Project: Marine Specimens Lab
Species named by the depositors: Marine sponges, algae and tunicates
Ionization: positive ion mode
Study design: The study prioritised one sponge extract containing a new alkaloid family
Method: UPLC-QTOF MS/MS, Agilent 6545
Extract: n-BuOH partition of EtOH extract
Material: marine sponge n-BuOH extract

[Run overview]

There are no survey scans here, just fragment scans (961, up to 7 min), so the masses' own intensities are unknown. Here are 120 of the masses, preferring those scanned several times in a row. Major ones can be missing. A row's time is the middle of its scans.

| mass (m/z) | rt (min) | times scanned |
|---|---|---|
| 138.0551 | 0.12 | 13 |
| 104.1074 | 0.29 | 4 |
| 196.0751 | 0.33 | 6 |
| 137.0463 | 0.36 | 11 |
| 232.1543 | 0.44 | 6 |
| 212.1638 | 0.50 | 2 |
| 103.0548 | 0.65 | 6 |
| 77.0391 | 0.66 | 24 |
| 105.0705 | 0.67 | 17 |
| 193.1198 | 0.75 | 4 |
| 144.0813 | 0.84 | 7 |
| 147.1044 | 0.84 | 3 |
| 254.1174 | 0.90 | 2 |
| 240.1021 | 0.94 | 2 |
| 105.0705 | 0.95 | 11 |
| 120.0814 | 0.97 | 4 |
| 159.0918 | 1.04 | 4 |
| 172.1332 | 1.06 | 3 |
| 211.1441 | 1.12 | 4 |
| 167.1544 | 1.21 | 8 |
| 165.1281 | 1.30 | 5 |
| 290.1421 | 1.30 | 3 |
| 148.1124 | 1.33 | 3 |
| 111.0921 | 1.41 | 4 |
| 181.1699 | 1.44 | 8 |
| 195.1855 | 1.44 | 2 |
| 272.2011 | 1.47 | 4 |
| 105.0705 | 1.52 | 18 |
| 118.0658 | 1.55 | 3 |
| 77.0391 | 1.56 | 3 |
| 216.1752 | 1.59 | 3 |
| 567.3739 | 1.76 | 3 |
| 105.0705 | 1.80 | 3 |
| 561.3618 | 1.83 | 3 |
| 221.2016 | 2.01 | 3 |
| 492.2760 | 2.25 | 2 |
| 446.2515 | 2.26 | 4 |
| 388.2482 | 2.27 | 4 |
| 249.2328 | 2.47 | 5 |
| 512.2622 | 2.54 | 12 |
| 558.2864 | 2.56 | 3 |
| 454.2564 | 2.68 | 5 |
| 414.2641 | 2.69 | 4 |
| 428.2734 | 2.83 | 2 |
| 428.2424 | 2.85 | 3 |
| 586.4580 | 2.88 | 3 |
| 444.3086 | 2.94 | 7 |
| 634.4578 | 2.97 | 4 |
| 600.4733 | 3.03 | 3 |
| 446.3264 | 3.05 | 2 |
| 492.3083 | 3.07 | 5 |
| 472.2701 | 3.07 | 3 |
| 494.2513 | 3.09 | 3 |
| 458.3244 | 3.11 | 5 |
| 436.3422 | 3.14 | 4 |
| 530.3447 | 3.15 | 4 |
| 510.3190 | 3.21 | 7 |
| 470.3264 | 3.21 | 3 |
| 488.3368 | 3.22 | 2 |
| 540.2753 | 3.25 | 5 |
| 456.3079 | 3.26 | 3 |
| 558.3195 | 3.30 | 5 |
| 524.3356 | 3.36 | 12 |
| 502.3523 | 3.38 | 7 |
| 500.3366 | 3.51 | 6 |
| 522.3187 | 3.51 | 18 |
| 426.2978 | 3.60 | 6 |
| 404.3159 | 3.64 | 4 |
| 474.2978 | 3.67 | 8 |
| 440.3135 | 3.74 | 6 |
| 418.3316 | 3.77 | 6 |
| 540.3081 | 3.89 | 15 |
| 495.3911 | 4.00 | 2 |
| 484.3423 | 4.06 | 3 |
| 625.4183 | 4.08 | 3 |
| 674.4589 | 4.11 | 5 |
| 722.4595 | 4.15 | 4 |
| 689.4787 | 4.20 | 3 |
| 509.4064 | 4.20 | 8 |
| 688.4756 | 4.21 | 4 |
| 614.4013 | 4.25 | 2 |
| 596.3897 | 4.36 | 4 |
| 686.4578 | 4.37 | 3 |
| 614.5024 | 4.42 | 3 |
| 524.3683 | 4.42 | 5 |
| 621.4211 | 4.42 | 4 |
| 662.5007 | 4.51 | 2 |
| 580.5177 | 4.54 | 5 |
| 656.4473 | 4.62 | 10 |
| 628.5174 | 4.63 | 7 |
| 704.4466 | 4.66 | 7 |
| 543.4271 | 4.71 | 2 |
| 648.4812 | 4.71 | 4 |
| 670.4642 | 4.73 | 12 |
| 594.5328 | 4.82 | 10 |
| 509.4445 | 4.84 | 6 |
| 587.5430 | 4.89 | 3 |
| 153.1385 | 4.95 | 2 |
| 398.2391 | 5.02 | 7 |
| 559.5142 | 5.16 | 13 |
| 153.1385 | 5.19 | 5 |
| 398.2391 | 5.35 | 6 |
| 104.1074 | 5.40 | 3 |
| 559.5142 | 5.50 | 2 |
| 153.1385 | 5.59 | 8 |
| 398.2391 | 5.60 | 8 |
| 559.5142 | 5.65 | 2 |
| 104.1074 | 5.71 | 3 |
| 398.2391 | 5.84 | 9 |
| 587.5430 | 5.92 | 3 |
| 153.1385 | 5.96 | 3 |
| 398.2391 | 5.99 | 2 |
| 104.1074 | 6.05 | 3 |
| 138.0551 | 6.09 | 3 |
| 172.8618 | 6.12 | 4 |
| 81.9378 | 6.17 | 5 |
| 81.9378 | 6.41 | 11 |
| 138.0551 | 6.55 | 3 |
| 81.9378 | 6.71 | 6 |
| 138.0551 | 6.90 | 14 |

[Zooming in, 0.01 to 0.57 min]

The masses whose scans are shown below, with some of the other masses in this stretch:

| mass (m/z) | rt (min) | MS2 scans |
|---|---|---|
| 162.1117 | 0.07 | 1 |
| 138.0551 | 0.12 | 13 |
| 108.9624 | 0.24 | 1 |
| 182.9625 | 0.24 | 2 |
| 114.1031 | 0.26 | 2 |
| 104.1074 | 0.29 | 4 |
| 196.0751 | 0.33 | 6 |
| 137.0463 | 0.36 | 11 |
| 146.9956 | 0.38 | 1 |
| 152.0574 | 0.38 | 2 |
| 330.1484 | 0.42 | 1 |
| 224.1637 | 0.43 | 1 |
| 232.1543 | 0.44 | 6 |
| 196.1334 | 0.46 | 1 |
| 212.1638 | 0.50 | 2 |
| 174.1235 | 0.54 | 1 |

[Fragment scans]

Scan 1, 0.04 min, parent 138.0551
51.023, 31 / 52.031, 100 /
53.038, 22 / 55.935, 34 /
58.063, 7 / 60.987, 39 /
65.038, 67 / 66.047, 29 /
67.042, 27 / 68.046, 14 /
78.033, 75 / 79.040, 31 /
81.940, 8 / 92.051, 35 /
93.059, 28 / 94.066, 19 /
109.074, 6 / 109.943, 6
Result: The ion is C7H8NO2+. Estimated probability 1.00.
Fragment ions: m/z 94.066 C6H8N+ loss of CO2; m/z 78.033 C5H4N+ loss of C2H4O2; m/z 65.038 C5H5+ loss of C2H3NO2; m/z 53.038 C4H5+ loss of C3H3NO2; m/z 51.023 C4H3+ loss of C3H5NO2

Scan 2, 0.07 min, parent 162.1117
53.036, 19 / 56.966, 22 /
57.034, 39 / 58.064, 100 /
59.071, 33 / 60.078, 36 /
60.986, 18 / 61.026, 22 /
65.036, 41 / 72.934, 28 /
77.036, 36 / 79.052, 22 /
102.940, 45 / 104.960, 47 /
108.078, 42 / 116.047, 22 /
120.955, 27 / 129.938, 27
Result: Ion formula probably C7H16NO3+. Much of the strong signal is not assigned to this ion.

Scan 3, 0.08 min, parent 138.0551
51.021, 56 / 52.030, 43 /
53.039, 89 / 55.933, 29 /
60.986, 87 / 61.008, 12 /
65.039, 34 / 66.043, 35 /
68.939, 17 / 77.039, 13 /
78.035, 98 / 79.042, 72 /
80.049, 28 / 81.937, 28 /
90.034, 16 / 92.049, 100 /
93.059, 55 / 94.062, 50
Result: The ion is C7H8NO2+. Estimated probability 1.00.
Fragment ions: m/z 92.049 C6H6N+ loss of CH2O2; m/z 90.034 C6H4N+ loss of CH4O2; m/z 80.049 C5H6N+ loss of C2H2O2; m/z 78.035 C5H4N+ loss of C2H4O2; m/z 77.039 C6H5+ loss of CH3NO2; m/z 65.039 C5H5+ loss of C2H3NO2; m/z 53.039 C4H5+ loss of C3H3NO2

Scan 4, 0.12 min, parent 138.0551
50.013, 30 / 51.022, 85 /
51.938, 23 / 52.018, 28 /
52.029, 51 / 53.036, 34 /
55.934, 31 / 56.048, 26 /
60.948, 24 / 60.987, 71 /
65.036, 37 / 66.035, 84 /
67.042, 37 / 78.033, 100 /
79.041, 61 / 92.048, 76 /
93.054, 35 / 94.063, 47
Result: The ion is C7H8NO2+. A better scan would help confirm this.

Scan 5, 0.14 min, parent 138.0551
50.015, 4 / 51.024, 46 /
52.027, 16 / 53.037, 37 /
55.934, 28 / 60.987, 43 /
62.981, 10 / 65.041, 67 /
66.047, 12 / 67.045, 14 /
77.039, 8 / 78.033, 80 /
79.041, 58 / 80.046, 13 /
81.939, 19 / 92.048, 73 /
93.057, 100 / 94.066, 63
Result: The ion is C7H8NO2+. Estimated probability 1.00.
Fragment ions: m/z 94.066 C6H8N+ loss of CO2; m/z 92.048 C6H6N+ loss of CH2O2; m/z 78.033 C5H4N+ loss of C2H4O2; m/z 77.039 C6H5+ loss of CH3NO2; m/z 53.037 C4H5+ loss of C3H3NO2; m/z 51.024 C4H3+ loss of C3H5NO2

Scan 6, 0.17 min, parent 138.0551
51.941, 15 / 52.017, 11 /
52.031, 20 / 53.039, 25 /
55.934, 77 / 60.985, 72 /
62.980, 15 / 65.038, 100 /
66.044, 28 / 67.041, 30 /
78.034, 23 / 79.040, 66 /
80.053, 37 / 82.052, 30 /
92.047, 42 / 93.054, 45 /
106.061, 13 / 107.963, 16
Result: The ion is C7H8NO2+. A better scan would help confirm this. Much of the strong signal is not assigned to this ion.

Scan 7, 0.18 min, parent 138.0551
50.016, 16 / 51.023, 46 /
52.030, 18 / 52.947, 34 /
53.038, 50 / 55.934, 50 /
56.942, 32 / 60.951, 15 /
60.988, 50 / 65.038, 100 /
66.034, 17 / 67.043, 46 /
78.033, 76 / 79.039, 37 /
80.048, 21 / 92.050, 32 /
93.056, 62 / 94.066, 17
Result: The ion is C7H8NO2+. Estimated probability 1.00.
Fragment ions: m/z 94.066 C6H8N+ loss of CO2; m/z 92.050 C6H6N+ loss of CH2O2; m/z 78.033 C5H4N+ loss of C2H4O2; m/z 66.034 C4H4N+ loss of C3H4O2; m/z 65.038 C5H5+ loss of C2H3NO2; m/z 53.038 C4H5+ loss of C3H3NO2; m/z 51.023 C4H3+ loss of C3H5NO2

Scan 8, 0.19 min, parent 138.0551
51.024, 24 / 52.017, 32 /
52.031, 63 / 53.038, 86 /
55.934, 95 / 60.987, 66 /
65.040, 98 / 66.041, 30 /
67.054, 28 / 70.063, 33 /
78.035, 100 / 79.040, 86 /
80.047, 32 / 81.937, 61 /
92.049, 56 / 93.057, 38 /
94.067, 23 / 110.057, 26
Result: The ion is C7H8NO2+.

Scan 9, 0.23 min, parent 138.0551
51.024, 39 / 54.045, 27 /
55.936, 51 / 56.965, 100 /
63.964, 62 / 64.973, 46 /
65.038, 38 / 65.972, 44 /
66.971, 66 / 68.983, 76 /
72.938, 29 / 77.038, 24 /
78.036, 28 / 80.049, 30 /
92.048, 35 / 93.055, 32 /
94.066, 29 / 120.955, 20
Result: Ion formula probably C7H8NO2+. Much of the strong signal is not assigned to this ion.

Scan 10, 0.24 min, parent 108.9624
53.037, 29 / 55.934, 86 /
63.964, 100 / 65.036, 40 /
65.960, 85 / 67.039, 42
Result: Likely inorganic or metal-containing ion. Estimated probability 0.80.

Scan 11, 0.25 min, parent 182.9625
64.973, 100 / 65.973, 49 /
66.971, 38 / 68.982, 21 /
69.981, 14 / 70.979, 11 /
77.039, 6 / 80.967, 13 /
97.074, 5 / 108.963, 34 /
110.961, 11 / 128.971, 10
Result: Likely inorganic or metal-containing ion. Estimated probability 0.80.

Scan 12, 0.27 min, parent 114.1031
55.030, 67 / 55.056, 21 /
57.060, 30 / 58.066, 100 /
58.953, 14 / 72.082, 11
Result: C5H12N3+; most likely C5H11N3 as [M+H]+. No structure assigned. A better scan would help confirm this. Estimated probability 0.77.
Fragment ions: m/z 72.082 C4H10N+ loss of CH2N2; m/z 58.066 C3H8N+ loss of C2H4N2; m/z 55.056 C4H7+ loss of CH5N3; m/z 55.030 C2H3N2+ loss of C3H9N

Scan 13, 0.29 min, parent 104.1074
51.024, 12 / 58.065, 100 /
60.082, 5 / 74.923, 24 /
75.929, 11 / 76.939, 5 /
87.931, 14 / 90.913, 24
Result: The ion is C5H14NO+. A better scan would help confirm this. Estimated probability 0.98.
Fragment ions: m/z 58.065 C3H8N+ loss of C2H6O

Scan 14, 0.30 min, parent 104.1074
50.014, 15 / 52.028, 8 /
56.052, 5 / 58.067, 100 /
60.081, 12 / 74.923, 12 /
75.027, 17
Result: The ion is C5H14NO+. Estimated probability 1.00.
Fragment ions: m/z 60.081 C3H10N+ loss of C2H4O; m/z 58.067 C3H8N+ loss of C2H6O

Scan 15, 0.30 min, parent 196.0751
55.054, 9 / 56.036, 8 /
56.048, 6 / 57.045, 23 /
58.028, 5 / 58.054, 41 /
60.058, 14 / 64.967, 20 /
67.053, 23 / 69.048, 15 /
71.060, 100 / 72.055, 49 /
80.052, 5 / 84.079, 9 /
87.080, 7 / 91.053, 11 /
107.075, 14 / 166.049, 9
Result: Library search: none. Tentative formulas, best first: C5H14N3O3S+, score 0.10. By mass alone: 71.060 C3H7N2+, 58.028 C2H4NO+, 57.045 C2H5N2+, 55.054 C4H7+.

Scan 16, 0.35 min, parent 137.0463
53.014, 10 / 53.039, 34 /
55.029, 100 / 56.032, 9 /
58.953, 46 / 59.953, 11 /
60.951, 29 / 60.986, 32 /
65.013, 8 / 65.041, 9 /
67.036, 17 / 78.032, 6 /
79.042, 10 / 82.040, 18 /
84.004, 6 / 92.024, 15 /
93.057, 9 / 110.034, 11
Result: C5H5N4O+; most likely C5H4N4O as [M+H]+. No structure assigned. Estimated probability 0.95.
Ranked candidates for C5H4N4O [M+H]+: 0.29 Hypoxanthine, Oc1ncnc2nc[nH]c12; 0.21 Allopurinol, Oc1ncnc2n[nH]cc12; 0.06 8H-purin-2-ol, Oc1ncc2c(n1)=NCN=2; 0.04 1H-imidazo[4,5-d][1,2,6]oxadiazepine, C1=NOC=Nc2nc[nH]c21; 0.40 other
Fragment ions: m/z 110.034 C4H4N3O+ loss of HCN; m/z 92.024 C4H2N3+ loss of CH3NO; m/z 82.040 C3H4N3+ loss of C2HNO; m/z 65.013 C3HN2+ loss of C2H4N2O; m/z 55.029 C2H3N2+ loss of C3H2N2O; m/z 53.014 C2HN2+ loss of C3H4N2O

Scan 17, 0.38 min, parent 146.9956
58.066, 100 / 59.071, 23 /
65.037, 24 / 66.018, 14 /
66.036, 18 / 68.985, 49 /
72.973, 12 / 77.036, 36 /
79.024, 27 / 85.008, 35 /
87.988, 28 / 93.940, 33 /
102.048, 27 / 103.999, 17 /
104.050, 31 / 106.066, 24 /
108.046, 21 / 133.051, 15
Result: Likely inorganic or metal-containing ion. A better scan would help confirm this. Estimated probability 0.76.

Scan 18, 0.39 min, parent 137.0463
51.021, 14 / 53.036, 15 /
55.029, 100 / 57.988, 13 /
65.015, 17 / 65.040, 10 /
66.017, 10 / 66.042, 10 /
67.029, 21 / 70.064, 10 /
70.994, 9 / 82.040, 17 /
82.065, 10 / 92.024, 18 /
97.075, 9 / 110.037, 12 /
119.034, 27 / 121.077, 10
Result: C5H5N4O+; most likely C5H4N4O as [M+H]+. No structure assigned. Estimated probability 0.92.
Ranked candidates for C5H4N4O [M+H]+: 0.10 Allopurinol, Oc1ncnc2n[nH]cc12; 0.09 Hypoxanthine, Oc1ncnc2nc[nH]c12; 0.06 8H-purin-2-ol, Oc1ncc2c(n1)=NCN=2; 0.75 other
Fragment ions: m/z 119.034 C5H3N4+ loss of H2O; m/z 92.024 C4H2N3+ loss of CH3NO; m/z 82.040 C3H4N3+ loss of C2HNO; m/z 67.029 C3H3N2+ loss of C2H2N2O; m/z 65.015 C3HN2+ loss of C2H4N2O; m/z 55.029 C2H3N2+ loss of C3H2N2O

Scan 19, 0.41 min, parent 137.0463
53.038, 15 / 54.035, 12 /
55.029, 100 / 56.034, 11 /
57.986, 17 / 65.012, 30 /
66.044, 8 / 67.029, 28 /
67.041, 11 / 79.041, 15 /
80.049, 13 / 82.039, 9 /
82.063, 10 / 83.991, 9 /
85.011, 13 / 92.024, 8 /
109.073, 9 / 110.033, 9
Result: C5H5N4O+; most likely C5H4N4O as [M+H]+. No structure assigned. Estimated probability 0.94.
Ranked candidates for C5H4N4O [M+H]+: 0.35 Allopurinol, Oc1ncnc2n[nH]cc12; 0.14 8H-purin-2-ol, Oc1ncc2c(n1)=NCN=2; 0.08 Hypoxanthine, Oc1ncnc2nc[nH]c12; 0.43 other
Fragment ions: m/z 92.024 C4H2N3+ loss of CH3NO; m/z 82.039 C3H4N3+ loss of C2HNO; m/z 67.029 C3H3N2+ loss of C2H2N2O; m/z 65.012 C3HN2+ loss of C2H4N2O; m/z 55.029 C2H3N2+ loss of C3H2N2O; m/z 54.035 C3H4N+ loss of C2HN3O

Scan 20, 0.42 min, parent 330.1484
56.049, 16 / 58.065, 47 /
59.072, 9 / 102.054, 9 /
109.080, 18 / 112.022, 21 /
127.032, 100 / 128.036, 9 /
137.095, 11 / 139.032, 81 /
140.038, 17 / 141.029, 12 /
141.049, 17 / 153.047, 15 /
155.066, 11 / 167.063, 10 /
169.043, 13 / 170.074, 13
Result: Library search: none. Formula: undetermined. By mass alone: 102.054 C4H8NO2+, 58.065 C3H8N+, 56.049 C3H6N+.

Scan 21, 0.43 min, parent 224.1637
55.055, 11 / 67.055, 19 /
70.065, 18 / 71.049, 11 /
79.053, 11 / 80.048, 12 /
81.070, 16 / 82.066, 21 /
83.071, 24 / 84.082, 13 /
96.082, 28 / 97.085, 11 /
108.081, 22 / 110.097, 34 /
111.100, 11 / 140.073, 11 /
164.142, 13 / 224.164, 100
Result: Ion formula probably C13H22NO2+. Estimated probability 0.81.
Fragment ions: m/z 224.164 C13H22NO2+ precursor; m/z 164.142 C11H18N+ loss of C2H4O2; m/z 110.097 C7H12N+ loss of C6H10O2; m/z 108.081 C7H10N+ loss of C6H12O2; m/z 84.082 C5H10N+ loss of C8H12O2; m/z 82.066 C5H8N+ loss of C8H14O2; m/z 81.070 C6H9+ loss of C7H13NO2; m/z 80.048 C5H6N+ loss of C8H16O2; m/z 79.053 C6H7+ loss of C7H15NO2; m/z 71.049 C4H7O+ loss of C9H15NO; m/z 70.065 C4H8N+ loss of C9H14O2; m/z 67.055 C5H7+ loss of C8H15NO2; m/z 55.055 C4H7+ loss of C9H15NO2

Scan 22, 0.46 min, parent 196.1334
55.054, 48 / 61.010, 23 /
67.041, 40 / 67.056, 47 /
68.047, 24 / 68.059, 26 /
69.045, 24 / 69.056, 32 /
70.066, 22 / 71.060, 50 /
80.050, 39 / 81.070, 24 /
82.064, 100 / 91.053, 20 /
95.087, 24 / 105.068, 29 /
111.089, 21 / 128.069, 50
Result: Ion formula probably C11H18NO2+. Estimated probability 0.83.
Fragment ions: m/z 128.069 C6H10NO2+ loss of C5H8; m/z 95.087 C7H11+ loss of C4H7NO2; m/z 91.053 C7H7+ loss of C4H11NO2; m/z 82.064 C5H8N+ loss of C6H10O2; m/z 81.070 C6H9+ loss of C5H9NO2; m/z 80.050 C5H6N+ loss of C6H12O2; m/z 70.066 C4H8N+ loss of C7H10O2; m/z 55.054 C4H7+ loss of C7H11NO2

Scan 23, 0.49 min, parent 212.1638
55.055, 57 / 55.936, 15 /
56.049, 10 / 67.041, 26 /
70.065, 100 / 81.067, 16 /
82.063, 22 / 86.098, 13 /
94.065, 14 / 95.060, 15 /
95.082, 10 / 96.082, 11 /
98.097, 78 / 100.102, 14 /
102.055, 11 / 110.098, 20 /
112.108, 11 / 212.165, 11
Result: C12H22NO2+; most likely C12H21NO2 as [M+H]+. No structure assigned. Estimated probability 0.81.
Fragment ions: m/z 212.165 C12H22NO2+ precursor; m/z 110.098 C7H12N+ loss of C5H10O2; m/z 102.055 C4H8NO2+ loss of C8H14; m/z 98.097 C6H12N+ loss of C6H10O2; m/z 96.082 C6H10N+ loss of C6H12O2; m/z 94.065 C6H8N+ loss of C6H14O2; m/z 70.065 C4H8N+ loss of C8H14O2; m/z 56.049 C3H6N+ loss of C9H16O2; m/z 55.055 C4H7+ loss of C8H15NO2

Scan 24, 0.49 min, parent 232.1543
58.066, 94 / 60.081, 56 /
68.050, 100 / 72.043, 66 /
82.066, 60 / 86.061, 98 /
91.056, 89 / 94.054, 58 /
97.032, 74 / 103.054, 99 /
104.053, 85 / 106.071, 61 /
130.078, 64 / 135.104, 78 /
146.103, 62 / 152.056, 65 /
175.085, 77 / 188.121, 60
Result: Ion formula probably C11H22NO4+. A better scan would help confirm this.

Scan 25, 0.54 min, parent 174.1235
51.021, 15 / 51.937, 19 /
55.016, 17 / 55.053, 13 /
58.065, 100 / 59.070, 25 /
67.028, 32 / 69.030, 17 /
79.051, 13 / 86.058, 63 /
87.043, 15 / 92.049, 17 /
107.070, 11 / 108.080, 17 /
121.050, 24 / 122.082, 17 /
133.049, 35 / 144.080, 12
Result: The ion is C7H16N3O2+. A better scan would help confirm this. Much of the strong signal is not assigned to this ion.

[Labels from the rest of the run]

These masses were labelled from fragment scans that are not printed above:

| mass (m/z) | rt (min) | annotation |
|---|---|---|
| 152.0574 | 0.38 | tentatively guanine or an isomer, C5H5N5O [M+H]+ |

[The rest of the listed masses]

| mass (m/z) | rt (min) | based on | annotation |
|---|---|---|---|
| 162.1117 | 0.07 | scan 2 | tentatively C7H16NO3+ (the spectrum may be mixed) |
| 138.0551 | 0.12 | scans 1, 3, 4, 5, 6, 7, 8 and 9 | C7H8NO2+ |
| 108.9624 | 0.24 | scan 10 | probably an inorganic or metal-containing ion |
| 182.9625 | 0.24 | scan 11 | probably an inorganic or metal-containing ion |
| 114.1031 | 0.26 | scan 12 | probably C5H11N3 [M+H]+ |
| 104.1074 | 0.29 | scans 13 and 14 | probably C5H14NO+ |
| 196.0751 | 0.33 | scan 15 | unassigned |
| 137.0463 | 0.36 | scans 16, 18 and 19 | probably C5H4N4O [M+H]+ |
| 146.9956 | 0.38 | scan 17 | probably an inorganic or metal-containing ion |
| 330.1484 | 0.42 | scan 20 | unassigned |
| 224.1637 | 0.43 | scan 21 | tentatively C13H22NO2+ |
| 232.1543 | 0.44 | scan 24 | tentatively C11H22NO4+ |
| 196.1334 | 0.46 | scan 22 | tentatively C11H18NO2+ |
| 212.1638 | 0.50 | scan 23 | probably C12H21NO2 [M+H]+ |
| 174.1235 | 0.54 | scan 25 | probably C7H16N3O2+ (the spectrum may be mixed) |